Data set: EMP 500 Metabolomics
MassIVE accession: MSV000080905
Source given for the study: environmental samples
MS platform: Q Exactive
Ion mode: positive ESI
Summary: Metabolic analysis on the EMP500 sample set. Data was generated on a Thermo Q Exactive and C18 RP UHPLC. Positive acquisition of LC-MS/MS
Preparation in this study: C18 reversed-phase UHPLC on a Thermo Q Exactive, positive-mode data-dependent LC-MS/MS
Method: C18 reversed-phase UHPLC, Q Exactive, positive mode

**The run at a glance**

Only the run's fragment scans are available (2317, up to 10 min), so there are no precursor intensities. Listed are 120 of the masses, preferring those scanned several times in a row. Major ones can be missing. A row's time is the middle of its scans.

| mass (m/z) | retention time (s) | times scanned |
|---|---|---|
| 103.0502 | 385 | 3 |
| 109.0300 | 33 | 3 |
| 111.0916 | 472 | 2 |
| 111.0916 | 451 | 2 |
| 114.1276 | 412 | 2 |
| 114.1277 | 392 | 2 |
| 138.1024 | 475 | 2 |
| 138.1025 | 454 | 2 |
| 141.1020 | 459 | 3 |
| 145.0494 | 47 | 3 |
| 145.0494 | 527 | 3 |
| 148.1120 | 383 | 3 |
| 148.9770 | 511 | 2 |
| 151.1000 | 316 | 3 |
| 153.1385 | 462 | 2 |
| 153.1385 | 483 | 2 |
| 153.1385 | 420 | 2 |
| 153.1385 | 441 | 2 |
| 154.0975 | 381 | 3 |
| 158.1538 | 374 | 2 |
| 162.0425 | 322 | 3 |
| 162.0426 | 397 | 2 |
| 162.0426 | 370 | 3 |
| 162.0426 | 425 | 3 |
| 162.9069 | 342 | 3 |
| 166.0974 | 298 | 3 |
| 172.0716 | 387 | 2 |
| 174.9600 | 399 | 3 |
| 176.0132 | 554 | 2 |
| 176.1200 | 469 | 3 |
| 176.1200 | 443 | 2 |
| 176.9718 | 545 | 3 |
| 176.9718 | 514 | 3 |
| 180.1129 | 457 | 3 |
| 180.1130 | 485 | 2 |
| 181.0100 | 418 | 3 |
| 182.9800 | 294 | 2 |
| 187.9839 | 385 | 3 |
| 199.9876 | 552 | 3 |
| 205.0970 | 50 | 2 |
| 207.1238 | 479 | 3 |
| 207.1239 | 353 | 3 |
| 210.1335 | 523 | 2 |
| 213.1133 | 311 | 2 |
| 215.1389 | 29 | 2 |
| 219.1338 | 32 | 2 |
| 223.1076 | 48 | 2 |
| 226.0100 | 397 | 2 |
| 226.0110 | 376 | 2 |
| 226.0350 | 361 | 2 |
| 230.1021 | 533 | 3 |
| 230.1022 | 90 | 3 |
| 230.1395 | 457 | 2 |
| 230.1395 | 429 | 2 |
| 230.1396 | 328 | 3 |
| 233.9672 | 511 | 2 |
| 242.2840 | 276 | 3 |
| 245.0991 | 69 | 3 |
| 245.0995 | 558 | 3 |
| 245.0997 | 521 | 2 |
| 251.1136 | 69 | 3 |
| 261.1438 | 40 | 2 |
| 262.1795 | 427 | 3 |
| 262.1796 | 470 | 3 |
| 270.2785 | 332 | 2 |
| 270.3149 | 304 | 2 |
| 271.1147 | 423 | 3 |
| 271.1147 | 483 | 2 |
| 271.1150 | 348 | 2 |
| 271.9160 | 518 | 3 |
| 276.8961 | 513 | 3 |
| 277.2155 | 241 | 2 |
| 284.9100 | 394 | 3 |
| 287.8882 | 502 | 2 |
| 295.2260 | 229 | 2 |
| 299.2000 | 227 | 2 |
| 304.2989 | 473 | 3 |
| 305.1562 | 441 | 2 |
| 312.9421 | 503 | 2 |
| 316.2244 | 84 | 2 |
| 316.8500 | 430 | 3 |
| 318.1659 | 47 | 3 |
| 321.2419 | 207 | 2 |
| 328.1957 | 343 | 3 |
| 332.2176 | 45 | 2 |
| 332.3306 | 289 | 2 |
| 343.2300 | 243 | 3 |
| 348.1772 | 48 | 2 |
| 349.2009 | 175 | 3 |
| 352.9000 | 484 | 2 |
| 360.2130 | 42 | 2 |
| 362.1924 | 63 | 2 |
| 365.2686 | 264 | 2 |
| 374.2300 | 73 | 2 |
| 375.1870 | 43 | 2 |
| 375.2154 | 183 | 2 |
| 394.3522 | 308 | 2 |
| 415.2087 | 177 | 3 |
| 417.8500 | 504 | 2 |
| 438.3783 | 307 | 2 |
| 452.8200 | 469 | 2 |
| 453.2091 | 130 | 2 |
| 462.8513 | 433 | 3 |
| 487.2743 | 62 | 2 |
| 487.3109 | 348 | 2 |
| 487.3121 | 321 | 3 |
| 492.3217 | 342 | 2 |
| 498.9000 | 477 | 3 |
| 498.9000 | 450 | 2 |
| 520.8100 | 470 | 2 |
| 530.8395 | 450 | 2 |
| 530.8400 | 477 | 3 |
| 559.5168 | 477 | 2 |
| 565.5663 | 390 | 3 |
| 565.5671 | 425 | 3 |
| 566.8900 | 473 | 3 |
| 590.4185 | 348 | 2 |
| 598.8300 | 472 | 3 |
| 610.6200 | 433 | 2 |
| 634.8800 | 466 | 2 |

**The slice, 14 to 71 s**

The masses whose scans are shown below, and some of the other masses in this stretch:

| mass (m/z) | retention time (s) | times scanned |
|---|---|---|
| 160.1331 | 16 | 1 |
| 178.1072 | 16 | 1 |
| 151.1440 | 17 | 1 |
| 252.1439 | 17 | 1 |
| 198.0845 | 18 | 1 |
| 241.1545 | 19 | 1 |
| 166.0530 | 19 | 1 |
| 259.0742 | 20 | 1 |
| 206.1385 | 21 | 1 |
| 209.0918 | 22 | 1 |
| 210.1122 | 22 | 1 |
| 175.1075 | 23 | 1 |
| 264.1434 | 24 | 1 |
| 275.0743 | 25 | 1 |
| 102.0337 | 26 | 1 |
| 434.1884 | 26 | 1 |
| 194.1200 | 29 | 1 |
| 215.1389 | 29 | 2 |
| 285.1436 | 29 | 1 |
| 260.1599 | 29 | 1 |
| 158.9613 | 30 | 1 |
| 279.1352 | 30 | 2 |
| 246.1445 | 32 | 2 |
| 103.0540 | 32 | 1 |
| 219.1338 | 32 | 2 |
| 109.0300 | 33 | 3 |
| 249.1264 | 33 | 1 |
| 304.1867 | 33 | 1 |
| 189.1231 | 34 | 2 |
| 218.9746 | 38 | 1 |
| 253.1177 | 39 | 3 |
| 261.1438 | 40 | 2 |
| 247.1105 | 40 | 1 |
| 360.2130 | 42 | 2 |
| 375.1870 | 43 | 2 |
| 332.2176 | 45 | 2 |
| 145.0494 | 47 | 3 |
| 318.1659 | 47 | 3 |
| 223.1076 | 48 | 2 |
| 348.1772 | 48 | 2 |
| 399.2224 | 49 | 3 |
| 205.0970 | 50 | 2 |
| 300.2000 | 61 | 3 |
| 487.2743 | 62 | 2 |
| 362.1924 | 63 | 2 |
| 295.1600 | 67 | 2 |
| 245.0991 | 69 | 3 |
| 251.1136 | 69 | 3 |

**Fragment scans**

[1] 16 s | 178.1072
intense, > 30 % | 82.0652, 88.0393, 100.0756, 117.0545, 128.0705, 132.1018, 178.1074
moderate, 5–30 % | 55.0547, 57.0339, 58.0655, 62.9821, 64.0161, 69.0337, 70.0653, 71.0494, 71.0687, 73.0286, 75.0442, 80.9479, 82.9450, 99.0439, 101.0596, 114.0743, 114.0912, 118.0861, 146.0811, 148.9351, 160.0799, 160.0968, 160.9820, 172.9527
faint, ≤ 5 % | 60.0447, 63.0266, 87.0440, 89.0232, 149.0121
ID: Likely formula C7H15NO4 ([M+H]+, ion C7H16NO4+).

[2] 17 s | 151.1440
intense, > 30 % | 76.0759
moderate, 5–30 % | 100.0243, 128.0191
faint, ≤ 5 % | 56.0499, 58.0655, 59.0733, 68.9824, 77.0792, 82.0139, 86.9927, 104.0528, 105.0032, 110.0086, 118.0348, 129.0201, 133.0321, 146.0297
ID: Best ion formula, uncertain: C6H19N2O2+. This ion alone may not settle the call.

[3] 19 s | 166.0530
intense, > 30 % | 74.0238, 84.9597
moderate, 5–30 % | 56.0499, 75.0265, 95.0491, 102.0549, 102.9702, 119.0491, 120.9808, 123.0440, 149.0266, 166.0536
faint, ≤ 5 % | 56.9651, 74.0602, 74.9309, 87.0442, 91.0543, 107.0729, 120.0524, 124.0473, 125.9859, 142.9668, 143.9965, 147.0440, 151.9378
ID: Likely Methionine sulfoxide, C[S+]([O-])CCC(N)C(=O)O (C5H11NO3S, [M+H]+). Likely class: Carboxylic acids and derivatives.
Possible structures for C5H11NO3S [M+H]+ (probability):
  Methionine sulfoxide, C[S+]([O-])CCC(N)C(=O)O, p=0.81
  none of these, p=0.19

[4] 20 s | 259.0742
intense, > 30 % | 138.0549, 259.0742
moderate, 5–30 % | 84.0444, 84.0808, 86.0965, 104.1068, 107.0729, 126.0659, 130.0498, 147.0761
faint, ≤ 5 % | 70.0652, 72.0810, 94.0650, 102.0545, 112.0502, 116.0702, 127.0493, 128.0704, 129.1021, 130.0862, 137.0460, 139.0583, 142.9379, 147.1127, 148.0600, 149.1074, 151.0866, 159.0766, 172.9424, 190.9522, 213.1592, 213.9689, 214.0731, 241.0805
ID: Best ion formula, uncertain: C10H15N2O4S+. This ion alone may not settle the call.

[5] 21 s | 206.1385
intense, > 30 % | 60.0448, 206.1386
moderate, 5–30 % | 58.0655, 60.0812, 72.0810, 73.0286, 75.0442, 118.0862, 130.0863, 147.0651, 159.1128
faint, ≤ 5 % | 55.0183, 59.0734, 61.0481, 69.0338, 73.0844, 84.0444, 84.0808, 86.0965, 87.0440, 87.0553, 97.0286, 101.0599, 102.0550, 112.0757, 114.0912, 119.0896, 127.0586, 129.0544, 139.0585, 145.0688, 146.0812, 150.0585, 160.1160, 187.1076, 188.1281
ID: Ion formula C9H20NO4+; adduct and structure open.

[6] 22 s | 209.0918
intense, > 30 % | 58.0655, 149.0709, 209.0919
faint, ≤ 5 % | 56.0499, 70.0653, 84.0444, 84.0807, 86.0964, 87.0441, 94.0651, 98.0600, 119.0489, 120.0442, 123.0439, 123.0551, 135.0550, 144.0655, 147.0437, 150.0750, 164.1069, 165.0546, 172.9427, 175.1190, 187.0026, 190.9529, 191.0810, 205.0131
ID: Best ion formula, uncertain: C10H13N2O3+.

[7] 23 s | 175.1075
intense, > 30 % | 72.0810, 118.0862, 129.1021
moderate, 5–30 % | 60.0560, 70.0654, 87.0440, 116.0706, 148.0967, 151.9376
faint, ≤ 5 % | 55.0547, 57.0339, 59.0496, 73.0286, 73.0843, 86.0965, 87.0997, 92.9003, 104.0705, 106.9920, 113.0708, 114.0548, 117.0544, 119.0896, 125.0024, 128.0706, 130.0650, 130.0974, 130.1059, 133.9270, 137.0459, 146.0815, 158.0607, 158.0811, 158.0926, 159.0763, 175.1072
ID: [M+H]+, C7H14N2O3, CC(C)C(NC(=O)CN)C(=O)O, Gly-Val [level 2] Isomers are not excluded.

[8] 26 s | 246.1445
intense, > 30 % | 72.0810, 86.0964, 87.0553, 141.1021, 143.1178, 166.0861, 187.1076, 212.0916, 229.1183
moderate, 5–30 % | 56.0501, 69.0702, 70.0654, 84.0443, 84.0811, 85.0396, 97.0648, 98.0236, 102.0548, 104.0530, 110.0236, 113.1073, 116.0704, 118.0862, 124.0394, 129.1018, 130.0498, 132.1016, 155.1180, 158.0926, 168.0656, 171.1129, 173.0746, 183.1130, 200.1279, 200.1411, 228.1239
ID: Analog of aspartylleucine (CC(C)CC(NC(=O)C(N)CC(=O)O)C(=O)O); mass difference -0.9840, +HN -O. Formula C10H19N3O4, [M+H]+. Treat the relationship as a lead only.

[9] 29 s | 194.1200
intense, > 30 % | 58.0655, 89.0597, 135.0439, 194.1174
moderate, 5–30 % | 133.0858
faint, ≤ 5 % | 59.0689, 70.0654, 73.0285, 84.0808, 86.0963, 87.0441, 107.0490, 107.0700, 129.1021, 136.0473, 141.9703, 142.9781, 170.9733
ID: Likely formula C11H15NO2 ([M+H]+, ion C11H16NO2+).
Possible structures for C11H15NO2 [M+H]+ (probability):
  Butyl 4-aminobenzoate, CCCCOC(=O)c1ccc(N)cc1, p=0.20
  pentyl pyridine-4-carboxylate, CCCCCOC(=O)c1ccncc1, p=0.04
  none of these, p=0.76

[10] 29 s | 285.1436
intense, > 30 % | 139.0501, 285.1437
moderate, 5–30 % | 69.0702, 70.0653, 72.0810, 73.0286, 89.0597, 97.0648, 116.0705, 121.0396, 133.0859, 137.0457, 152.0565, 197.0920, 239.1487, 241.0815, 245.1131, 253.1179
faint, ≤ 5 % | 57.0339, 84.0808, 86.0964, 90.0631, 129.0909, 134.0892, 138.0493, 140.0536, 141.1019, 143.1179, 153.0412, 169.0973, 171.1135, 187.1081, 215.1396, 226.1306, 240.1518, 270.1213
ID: Likely Palythene, CC=CNC1=C(OC)C(=NCC(=O)O)CC(O)(CO)C1 (C13H20N2O5, [M+H]+). A better scan would help confirm this.
Possible structures for C13H20N2O5 [M+H]+ (probability):
  Palythene, CC=CNC1=C(OC)C(=NCC(=O)O)CC(O)(CO)C1, p=0.76
  none of these, p=0.24

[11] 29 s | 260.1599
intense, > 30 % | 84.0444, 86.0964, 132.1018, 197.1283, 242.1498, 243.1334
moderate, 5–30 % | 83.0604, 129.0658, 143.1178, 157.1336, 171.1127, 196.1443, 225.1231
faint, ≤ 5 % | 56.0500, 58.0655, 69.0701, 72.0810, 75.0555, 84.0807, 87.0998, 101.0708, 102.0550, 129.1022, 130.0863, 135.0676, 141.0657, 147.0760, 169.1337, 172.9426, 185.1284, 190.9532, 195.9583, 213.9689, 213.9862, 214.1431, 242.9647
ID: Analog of gamma-Glutamylleucine (CC(C)CC(NC(=O)CCC(N)C(=O)O)C(=O)O); mass difference -0.9840, +HN -O. So [M+H]+ of C11H21N3O4. The formula is firmer than the structure.

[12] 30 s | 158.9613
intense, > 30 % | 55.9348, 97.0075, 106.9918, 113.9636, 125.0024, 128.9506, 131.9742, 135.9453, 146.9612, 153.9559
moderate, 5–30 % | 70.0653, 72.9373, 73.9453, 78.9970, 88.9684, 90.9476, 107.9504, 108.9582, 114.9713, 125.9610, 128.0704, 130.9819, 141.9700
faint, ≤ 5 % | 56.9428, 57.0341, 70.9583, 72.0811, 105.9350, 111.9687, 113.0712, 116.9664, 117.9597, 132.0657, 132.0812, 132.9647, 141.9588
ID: Reads as inorganic or metal-containing ion.

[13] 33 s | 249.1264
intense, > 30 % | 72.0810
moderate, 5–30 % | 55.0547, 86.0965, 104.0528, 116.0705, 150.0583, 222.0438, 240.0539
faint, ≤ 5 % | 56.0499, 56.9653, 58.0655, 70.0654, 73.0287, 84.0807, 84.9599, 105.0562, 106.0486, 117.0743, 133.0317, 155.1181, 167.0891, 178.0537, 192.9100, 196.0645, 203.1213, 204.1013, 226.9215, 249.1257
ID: Level 2: C10H20N2O3S | [M+H]+ | CSCCC(NC(=O)C(N)C(C)C)C(=O)O

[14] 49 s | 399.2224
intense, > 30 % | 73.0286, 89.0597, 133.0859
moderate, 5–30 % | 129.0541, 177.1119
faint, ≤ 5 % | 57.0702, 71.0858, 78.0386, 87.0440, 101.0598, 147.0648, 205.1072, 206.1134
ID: Likely formula C17H34O10 ([M+H]+, ion C17H35O10+).
Possible structures for C17H34O10 [M+H]+ (probability):
  O=COCCOCCOCCOCCOCCOCCOCCOCCO (in silico), p=0.17
  O=C(O)CCOCCOCCOCCOCCOCCOCCOCCO, p=0.15
  none of these, p=0.68

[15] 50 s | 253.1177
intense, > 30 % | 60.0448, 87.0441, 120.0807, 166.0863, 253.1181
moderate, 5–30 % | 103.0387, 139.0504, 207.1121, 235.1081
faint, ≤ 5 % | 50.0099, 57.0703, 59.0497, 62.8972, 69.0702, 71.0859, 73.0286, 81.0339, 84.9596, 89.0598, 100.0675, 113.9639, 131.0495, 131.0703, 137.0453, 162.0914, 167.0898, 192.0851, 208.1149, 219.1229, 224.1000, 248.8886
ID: C12H16N2O4, [M+H]+: Ser-phe or an isomer (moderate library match). NC(CO)C(=O)NC(Cc1ccccc1)C(=O)O

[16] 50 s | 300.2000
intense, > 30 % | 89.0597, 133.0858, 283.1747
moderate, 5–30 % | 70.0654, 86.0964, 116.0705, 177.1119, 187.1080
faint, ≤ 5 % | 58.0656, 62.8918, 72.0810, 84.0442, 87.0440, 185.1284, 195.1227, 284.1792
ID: Ion formula C12H30NO7+; adduct and structure open.

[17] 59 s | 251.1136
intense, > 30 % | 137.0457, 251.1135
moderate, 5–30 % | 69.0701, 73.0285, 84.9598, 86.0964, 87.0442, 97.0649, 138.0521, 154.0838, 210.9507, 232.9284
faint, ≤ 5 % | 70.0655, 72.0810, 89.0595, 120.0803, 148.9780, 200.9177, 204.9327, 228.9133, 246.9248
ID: Likely formula C11H14N4O3 ([M+H]+, ion C11H15N4O3+).

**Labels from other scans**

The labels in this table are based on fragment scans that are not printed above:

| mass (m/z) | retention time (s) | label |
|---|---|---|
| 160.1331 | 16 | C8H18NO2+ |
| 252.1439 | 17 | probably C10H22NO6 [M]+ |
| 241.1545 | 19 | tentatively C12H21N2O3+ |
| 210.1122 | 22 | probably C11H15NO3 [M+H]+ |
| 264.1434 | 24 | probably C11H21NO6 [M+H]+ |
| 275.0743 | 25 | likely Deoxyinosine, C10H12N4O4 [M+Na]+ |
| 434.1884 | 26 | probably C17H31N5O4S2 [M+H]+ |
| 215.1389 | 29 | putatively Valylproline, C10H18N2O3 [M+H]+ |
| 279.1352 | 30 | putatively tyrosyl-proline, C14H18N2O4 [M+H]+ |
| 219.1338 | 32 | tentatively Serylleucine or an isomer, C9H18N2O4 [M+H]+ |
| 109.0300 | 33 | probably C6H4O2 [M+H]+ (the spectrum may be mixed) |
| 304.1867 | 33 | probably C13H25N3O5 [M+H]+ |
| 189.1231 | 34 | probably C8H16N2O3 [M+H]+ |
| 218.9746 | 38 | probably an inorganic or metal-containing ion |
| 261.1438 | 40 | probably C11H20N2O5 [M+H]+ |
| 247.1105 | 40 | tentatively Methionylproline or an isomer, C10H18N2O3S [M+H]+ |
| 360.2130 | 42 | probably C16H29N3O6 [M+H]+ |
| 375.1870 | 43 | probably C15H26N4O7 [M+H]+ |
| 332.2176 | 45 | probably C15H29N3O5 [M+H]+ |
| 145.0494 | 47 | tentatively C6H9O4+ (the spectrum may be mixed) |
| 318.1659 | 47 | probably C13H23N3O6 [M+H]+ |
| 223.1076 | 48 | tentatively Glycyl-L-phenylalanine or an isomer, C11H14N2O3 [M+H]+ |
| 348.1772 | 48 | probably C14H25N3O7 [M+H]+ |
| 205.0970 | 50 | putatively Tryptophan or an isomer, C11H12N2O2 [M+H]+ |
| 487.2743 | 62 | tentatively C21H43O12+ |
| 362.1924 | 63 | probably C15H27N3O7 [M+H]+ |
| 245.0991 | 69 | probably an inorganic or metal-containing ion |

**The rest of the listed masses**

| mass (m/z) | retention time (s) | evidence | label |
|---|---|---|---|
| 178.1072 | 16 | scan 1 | probably C7H15NO4 [M+H]+ |
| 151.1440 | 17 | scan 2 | tentatively C6H19N2O2+ |
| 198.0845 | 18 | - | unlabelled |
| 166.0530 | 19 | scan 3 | likely Methionine sulfoxide, C5H11NO3S [M+H]+ |
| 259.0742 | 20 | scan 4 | tentatively C10H15N2O4S+ |
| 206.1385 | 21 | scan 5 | C9H20NO4+ |
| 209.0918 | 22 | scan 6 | tentatively C10H13N2O3+ |
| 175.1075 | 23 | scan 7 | putatively Gly-Val, C7H14N2O3 [M+H]+ |
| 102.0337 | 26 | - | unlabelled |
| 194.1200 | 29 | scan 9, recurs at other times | probably C11H15NO2 [M+H]+ (perhaps background, or a peak's tail) |
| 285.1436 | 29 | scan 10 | likely Palythene, C13H20N2O5 [M+H]+ |
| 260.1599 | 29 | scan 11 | probably C11H21N3O4 [M+H]+ |
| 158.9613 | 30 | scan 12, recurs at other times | probably an inorganic or metal-containing ion (perhaps background, or a peak's tail) |
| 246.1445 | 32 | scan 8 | probably C10H19N3O4 [M+H]+ |
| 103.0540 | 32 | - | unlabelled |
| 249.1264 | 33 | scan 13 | putatively CSCCC(NC(=O)C(N)C(C)C)C(=O)O, C10H20N2O3S [M+H]+ |
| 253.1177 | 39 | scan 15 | tentatively Ser-phe or an isomer, C12H16N2O4 [M+H]+ |
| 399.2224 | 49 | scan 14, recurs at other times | probably C17H34O10 [M+H]+ (perhaps background, or a peak's tail) |
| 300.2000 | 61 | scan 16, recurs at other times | C12H30NO7+ (perhaps background, or a peak's tail) |
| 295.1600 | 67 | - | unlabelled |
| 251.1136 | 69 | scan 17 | probably C11H14N4O3 [M+H]+ |